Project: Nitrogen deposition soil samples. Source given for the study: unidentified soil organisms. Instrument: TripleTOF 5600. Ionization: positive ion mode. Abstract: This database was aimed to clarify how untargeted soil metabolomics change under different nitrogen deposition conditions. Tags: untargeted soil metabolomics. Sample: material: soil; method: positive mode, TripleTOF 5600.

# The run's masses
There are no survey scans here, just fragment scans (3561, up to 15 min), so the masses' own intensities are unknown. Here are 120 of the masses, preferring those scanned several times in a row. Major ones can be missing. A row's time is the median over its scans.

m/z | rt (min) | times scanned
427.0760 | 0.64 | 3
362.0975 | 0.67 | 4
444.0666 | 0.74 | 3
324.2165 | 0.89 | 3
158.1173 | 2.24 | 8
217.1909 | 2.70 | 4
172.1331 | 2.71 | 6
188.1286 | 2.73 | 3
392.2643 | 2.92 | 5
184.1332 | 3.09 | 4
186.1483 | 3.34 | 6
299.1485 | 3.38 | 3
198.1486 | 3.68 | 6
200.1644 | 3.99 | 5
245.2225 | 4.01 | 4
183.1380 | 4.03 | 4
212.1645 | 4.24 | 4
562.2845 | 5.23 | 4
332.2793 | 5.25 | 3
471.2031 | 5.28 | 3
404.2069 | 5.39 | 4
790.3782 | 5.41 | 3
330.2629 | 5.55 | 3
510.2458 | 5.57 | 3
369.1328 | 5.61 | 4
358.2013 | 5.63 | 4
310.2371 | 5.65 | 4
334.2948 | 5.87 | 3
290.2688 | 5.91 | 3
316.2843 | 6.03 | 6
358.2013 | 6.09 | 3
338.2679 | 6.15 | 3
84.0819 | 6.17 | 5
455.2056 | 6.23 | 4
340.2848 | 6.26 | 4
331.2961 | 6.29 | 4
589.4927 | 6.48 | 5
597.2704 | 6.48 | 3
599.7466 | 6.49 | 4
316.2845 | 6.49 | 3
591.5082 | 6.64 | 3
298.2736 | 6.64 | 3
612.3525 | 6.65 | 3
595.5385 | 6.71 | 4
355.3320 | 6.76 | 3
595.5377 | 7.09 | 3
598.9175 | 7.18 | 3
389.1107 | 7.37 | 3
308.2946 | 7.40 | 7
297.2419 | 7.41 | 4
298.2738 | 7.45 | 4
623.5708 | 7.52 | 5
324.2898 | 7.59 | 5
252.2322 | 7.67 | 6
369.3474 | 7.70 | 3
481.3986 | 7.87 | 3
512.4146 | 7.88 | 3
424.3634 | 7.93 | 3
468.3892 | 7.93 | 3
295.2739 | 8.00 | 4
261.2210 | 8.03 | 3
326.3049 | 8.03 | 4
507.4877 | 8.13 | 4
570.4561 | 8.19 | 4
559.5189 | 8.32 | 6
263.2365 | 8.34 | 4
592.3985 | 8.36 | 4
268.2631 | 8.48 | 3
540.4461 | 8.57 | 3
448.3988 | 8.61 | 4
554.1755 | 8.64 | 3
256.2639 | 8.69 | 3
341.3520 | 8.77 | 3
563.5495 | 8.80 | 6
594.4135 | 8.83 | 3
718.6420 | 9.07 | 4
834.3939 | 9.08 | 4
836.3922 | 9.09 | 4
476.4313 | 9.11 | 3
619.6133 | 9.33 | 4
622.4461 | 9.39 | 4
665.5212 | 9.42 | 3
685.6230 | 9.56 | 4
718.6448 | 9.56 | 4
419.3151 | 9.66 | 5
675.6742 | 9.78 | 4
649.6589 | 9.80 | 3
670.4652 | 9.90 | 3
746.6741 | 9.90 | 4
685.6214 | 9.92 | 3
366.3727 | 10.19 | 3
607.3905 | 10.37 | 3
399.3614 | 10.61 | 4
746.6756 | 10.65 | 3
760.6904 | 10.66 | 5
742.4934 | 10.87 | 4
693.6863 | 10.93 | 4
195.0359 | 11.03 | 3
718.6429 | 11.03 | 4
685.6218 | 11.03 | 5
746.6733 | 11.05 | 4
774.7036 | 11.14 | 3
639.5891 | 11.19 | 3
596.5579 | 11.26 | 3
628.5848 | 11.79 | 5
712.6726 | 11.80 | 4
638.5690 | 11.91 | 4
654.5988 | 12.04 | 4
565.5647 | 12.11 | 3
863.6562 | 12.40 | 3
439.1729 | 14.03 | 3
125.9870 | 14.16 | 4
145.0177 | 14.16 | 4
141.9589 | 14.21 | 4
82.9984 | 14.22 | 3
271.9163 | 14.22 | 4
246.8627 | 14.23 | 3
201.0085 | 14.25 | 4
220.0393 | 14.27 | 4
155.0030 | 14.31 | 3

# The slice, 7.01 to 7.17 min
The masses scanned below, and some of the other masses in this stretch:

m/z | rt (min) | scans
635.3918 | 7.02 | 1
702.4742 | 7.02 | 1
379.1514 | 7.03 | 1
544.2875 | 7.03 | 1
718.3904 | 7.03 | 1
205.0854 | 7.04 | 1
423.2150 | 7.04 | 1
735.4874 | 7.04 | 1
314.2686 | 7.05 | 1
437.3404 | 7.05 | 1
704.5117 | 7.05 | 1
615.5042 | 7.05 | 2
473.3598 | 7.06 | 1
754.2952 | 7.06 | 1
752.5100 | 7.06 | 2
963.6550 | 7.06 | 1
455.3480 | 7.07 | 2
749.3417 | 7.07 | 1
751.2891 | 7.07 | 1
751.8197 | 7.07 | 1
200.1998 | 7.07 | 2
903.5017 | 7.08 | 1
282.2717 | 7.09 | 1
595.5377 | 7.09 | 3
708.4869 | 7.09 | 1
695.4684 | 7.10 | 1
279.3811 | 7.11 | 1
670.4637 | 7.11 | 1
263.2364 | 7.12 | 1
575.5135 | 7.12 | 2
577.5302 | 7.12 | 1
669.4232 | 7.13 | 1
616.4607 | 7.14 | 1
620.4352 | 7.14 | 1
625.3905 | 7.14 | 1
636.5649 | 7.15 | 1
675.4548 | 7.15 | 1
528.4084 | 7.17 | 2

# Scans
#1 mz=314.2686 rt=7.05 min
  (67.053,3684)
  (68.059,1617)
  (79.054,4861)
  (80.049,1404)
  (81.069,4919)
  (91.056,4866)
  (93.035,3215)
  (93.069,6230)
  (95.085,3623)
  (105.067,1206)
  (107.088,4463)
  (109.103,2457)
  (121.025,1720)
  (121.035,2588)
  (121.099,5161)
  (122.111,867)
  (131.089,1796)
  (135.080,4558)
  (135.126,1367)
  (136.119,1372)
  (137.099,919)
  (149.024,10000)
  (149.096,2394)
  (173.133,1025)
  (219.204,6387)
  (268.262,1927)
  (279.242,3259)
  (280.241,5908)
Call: Composition C18H36NO3+; not identified further.

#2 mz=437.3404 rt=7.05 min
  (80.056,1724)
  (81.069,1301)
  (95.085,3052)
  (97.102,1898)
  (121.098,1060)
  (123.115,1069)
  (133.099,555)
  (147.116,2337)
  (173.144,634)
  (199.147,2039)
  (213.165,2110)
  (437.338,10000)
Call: Tentative composition C30H45O2+. Confidence 0.51.
Annotated peaks:
437.338 = C30H45O2+ precursor
213.165 = C16H21+
199.147 = C15H19+
147.116 = C11H15+
97.102 = C7H13+
95.085 = C7H11+
81.069 = C6H9+

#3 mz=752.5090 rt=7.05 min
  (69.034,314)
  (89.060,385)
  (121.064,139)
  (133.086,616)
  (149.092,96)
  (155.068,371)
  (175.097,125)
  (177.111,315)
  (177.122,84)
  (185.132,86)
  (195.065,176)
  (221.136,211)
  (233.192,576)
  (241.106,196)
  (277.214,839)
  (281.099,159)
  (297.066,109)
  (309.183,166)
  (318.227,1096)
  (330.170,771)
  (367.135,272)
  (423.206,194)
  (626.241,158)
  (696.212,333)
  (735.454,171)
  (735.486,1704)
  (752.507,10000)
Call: Tentative composition C38H74NO13+. The call may need more than this one scan. Confidence 0.67.
Annotated peaks:
752.507 = C38H74NO13+ precursor
735.486 = C38H71O13+ (loss of NH3)
330.170 = C19H24NO4+
318.227 = C16H32NO5+
309.183 = C21H25O2+
277.214 = C18H29O2+
241.106 = C12H17O5+
233.192 = C16H25O+
195.065 = C10H11O4+
185.132 = C14H17+
177.111 = C8H17O4+
175.097 = C8H15O4+
133.086 = C6H13O3+
121.064 = C8H9O+
89.060 = C4H9O2+
69.034 = C4H5O+

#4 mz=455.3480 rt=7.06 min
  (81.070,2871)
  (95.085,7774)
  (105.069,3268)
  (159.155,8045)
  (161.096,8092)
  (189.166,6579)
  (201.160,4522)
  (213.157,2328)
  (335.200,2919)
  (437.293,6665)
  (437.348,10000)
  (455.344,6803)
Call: Composition C30H47O3+; not identified further. This scan alone may not settle the call.

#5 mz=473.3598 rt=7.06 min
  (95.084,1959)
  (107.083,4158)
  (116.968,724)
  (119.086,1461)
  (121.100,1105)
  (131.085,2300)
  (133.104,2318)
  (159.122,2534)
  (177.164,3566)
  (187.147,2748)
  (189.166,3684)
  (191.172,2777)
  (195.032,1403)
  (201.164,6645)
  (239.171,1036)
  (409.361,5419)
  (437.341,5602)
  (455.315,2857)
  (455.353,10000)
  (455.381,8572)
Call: Tentative composition C30H49O4+. Confidence 0.81.
Annotated peaks:
455.353 = C30H47O3+ (loss of H2O)
437.341 = C30H45O2+ (loss of 2 H2O)
201.164 = C15H21+
187.147 = C14H19+
177.164 = C13H21+
131.085 = C10H11+
121.100 = C9H13+
119.086 = C9H11+
95.084 = C7H11+
Structure candidates for C30H48O4 [M+H]+, most likely first:
Triptotriterpenic acid A, CC1(C(=O)O)CC(O)C2(C)CCC3(C)C(=CCC4C5(C)CCC(O)C(C)(C)C5CCC43C)C2C1 0.05
Echinocystic acid, CC1(C)CCC2(C(=O)O)C(O)CC3(C)C(=CCC4C5(C)CCC(O)C(C)(C)C5CCC43C)C2C1 0.03
Pomolic acid, CC1CCC2(C(=O)O)CCC3(C)C(=CCC4C5(C)CCC(O)C(C)(C)C5CCC43C)C2C1(C)O 0.03
not listed 0.89

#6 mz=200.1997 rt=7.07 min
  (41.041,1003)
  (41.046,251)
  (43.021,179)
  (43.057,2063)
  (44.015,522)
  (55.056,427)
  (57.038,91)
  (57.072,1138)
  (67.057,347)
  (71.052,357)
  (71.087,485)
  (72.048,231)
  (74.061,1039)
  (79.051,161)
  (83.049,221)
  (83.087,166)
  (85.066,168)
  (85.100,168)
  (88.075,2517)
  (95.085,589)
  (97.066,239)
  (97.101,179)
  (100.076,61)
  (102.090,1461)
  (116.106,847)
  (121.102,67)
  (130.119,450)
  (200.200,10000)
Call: [M+H]+ of C12H25NO; a weak lead is Dodecanamide, CCCCCCCCCCCC(N)=O or something close to it. Confidence 0.61.
Annotated peaks:
200.200 = C12H26NO+ precursor
116.106 = C6H14NO+ (loss of C6H12)
102.090 = C5H12NO+ (loss of C7H14)
97.101 = C7H13+
97.066 = C6H9O+
95.085 = C7H11+
88.075 = C4H10NO+
85.100 = C6H13+
85.066 = C5H9O+
83.087 = C6H11+
83.049 = C5H7O+
74.061 = C3H8NO+
71.087 = C5H11+
55.056 = C4H7+

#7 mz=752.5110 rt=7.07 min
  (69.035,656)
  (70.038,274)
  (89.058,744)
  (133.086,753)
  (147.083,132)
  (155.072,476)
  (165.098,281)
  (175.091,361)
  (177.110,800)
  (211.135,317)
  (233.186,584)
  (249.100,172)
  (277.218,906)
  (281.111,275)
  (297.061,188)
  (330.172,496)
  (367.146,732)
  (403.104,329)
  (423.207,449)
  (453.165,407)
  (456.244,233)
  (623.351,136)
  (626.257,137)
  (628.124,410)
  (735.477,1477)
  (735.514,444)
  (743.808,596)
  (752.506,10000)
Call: By mass alone: 89.058 C4H9O2+, 69.035 C4H5O+.

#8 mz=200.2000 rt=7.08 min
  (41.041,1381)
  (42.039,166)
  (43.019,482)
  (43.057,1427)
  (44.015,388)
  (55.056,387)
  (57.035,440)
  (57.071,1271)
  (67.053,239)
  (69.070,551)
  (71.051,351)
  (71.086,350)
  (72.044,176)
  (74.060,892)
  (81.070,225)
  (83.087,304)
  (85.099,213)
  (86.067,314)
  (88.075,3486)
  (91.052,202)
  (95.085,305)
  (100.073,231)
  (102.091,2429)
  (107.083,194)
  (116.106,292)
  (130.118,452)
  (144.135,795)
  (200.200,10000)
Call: [M+H]+ of C12H25NO; a weak lead is Dodecanamide, CCCCCCCCCCCC(N)=O or something close to it. Confidence 0.61.
Annotated peaks:
200.200 = C12H26NO+ precursor
116.106 = C6H14NO+ (loss of C6H12)
102.091 = C5H12NO+ (loss of C7H14)
95.085 = C7H11+
88.075 = C4H10NO+
83.087 = C6H11+
81.070 = C6H9+
74.060 = C3H8NO+
72.044 = C3H6NO+
71.086 = C5H11+
71.051 = C4H7O+
69.070 = C5H9+
67.053 = C5H7+
57.071 = C4H9+
57.035 = C3H5O+
55.056 = C4H7+
43.019 = C2H3O+

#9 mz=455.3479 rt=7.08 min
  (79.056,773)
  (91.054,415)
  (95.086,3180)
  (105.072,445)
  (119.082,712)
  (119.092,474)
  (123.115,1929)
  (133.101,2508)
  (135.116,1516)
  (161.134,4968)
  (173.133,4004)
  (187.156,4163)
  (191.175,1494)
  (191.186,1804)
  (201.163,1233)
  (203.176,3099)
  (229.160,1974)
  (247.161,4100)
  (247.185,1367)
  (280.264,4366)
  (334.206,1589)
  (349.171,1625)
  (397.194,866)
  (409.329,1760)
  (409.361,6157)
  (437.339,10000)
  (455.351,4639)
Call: Composition C30H47O3+; not identified further. This scan alone may not settle the call.

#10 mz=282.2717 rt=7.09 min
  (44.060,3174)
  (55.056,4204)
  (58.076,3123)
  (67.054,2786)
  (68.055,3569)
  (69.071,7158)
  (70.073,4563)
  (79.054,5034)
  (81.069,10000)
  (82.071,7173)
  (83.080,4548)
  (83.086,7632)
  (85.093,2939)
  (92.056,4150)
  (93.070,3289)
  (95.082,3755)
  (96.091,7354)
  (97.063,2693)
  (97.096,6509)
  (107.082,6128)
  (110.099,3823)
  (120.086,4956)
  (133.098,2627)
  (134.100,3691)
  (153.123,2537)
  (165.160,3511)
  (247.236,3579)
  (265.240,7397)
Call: Losses from the precursor: H2O + NH3 to 247.236. By mass alone: 69.071 C5H9+, 67.054 C5H7+, 55.056 C4H7+.

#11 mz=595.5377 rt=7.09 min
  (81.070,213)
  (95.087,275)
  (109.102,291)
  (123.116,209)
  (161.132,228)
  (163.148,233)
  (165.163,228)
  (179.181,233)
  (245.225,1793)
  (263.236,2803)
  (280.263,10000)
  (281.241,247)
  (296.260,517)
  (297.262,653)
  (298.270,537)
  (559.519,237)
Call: Tentative composition C36H71N2O4+. Confidence 0.65.
Annotated peaks:
296.260 = C18H34NO2+
280.263 = C18H34NO+
263.236 = C18H31O+
245.225 = C18H29+

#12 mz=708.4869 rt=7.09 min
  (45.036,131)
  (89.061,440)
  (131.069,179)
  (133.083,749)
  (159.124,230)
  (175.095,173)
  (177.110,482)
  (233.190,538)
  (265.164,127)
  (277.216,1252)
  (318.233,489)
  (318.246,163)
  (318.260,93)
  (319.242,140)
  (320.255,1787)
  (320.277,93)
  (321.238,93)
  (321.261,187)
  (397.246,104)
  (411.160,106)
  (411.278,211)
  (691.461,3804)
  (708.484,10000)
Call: Losses from the precursor: NH3 to 691.461. By mass alone: 89.061 C4H9O2+.

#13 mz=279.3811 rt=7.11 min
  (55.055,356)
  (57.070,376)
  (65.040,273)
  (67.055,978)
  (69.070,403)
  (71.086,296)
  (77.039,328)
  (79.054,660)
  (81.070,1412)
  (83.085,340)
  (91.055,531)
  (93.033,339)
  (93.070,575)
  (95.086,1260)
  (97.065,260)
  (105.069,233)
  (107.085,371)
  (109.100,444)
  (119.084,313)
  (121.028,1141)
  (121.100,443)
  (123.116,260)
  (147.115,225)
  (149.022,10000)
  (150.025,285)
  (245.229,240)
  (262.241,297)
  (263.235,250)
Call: By mass alone: 67.055 C5H7+.

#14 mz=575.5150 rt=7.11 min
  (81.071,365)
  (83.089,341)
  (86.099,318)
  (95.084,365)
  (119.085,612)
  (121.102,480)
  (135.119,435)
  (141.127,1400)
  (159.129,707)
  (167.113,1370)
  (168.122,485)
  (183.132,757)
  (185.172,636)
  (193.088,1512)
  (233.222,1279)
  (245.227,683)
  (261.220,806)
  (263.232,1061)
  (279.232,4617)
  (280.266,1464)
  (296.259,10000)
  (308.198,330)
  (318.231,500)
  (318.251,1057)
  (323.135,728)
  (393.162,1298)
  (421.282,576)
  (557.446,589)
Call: Candidate ion formulas, none certain: C36H67N2O3+, score 0.31.

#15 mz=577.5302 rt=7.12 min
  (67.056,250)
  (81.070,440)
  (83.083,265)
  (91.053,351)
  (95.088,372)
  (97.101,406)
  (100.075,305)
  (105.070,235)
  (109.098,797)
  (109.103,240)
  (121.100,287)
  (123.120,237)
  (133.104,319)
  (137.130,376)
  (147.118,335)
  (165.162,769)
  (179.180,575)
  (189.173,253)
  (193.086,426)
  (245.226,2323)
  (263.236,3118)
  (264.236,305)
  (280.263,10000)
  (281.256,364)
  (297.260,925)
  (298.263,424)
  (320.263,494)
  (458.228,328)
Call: Tentative composition C36H69N2O3+. Confidence 0.54.
Annotated peaks:
297.260 = C22H33+
280.263 = C18H34NO+
245.226 = C18H29+
193.086 = C11H13O3+
179.180 = C13H23+
165.162 = C12H21+
97.101 = C7H13+
81.070 = C6H9+

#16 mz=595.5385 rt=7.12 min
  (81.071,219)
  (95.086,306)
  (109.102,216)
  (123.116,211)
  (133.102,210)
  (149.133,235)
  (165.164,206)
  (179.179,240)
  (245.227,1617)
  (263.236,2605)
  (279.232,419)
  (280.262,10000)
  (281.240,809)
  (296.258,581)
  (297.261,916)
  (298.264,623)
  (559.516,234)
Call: Tentative composition C36H71N2O4+. Confidence 0.65.
Annotated peaks:
296.258 = C18H34NO2+
280.262 = C18H34NO+
279.232 = C18H31O2+
263.236 = C18H31O+
245.227 = C18H29+

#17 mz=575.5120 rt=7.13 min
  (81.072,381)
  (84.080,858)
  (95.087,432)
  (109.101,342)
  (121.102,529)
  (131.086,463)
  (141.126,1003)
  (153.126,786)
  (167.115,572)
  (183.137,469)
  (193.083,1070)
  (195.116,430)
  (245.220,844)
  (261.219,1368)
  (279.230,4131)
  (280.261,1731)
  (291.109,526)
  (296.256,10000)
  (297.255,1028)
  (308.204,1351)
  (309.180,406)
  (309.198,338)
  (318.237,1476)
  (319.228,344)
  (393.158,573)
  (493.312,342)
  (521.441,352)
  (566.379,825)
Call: By mass alone: 121.102 C9H13+, 84.080 C5H10N+.

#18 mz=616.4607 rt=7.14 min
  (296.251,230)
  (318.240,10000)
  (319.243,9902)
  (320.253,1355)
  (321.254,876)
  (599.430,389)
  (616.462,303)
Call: Candidate ion formulas, none certain: C37H62NO6+, score 0.11; C34H66NO6S+, score 0.09.

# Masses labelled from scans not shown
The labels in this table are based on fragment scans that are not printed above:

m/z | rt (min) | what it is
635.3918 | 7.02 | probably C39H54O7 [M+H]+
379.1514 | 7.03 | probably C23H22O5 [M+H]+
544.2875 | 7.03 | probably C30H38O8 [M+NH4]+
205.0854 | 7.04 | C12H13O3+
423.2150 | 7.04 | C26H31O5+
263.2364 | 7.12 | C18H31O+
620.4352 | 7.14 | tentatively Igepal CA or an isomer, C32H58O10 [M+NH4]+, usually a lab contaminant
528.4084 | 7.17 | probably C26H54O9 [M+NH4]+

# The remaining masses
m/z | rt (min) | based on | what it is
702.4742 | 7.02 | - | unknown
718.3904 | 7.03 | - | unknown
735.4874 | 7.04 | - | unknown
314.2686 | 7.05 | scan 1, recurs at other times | probably C18H36NO3+ (perhaps background, or a peak's tail)
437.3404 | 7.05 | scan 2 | tentatively C30H45O2+
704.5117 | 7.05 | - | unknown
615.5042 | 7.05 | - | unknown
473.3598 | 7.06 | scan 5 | tentatively C30H49O4+
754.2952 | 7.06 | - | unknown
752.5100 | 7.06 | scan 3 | tentatively C38H74NO13+
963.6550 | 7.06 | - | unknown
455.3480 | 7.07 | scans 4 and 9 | probably C30H47O3+
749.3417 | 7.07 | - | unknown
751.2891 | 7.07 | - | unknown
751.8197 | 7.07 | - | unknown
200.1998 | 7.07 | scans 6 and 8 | tentatively Dodecanamide or an isomer, C12H25NO [M+H]+, usually a lab contaminant
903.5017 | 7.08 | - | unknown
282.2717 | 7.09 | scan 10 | unknown
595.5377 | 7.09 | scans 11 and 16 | tentatively C36H71N2O4+
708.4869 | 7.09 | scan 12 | unknown
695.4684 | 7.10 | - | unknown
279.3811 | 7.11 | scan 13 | unknown
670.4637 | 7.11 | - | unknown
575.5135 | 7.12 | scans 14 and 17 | unknown
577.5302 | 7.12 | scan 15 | tentatively C36H69N2O3+
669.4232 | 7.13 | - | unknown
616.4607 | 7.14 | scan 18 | unknown
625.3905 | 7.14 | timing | probably [M+Na]+ of the molecule that gives 620.4352 (tentatively Igepal CA or an isomer), usually a lab contaminant
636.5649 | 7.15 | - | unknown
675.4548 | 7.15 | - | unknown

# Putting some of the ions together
- At 7.14 min, 2 masses probably come from one molecule, tentatively Igepal CA or an isomer (C32H58O10), usually a lab contaminant: 620.4352 [M+NH4]+ and 625.3905 [M+Na]+.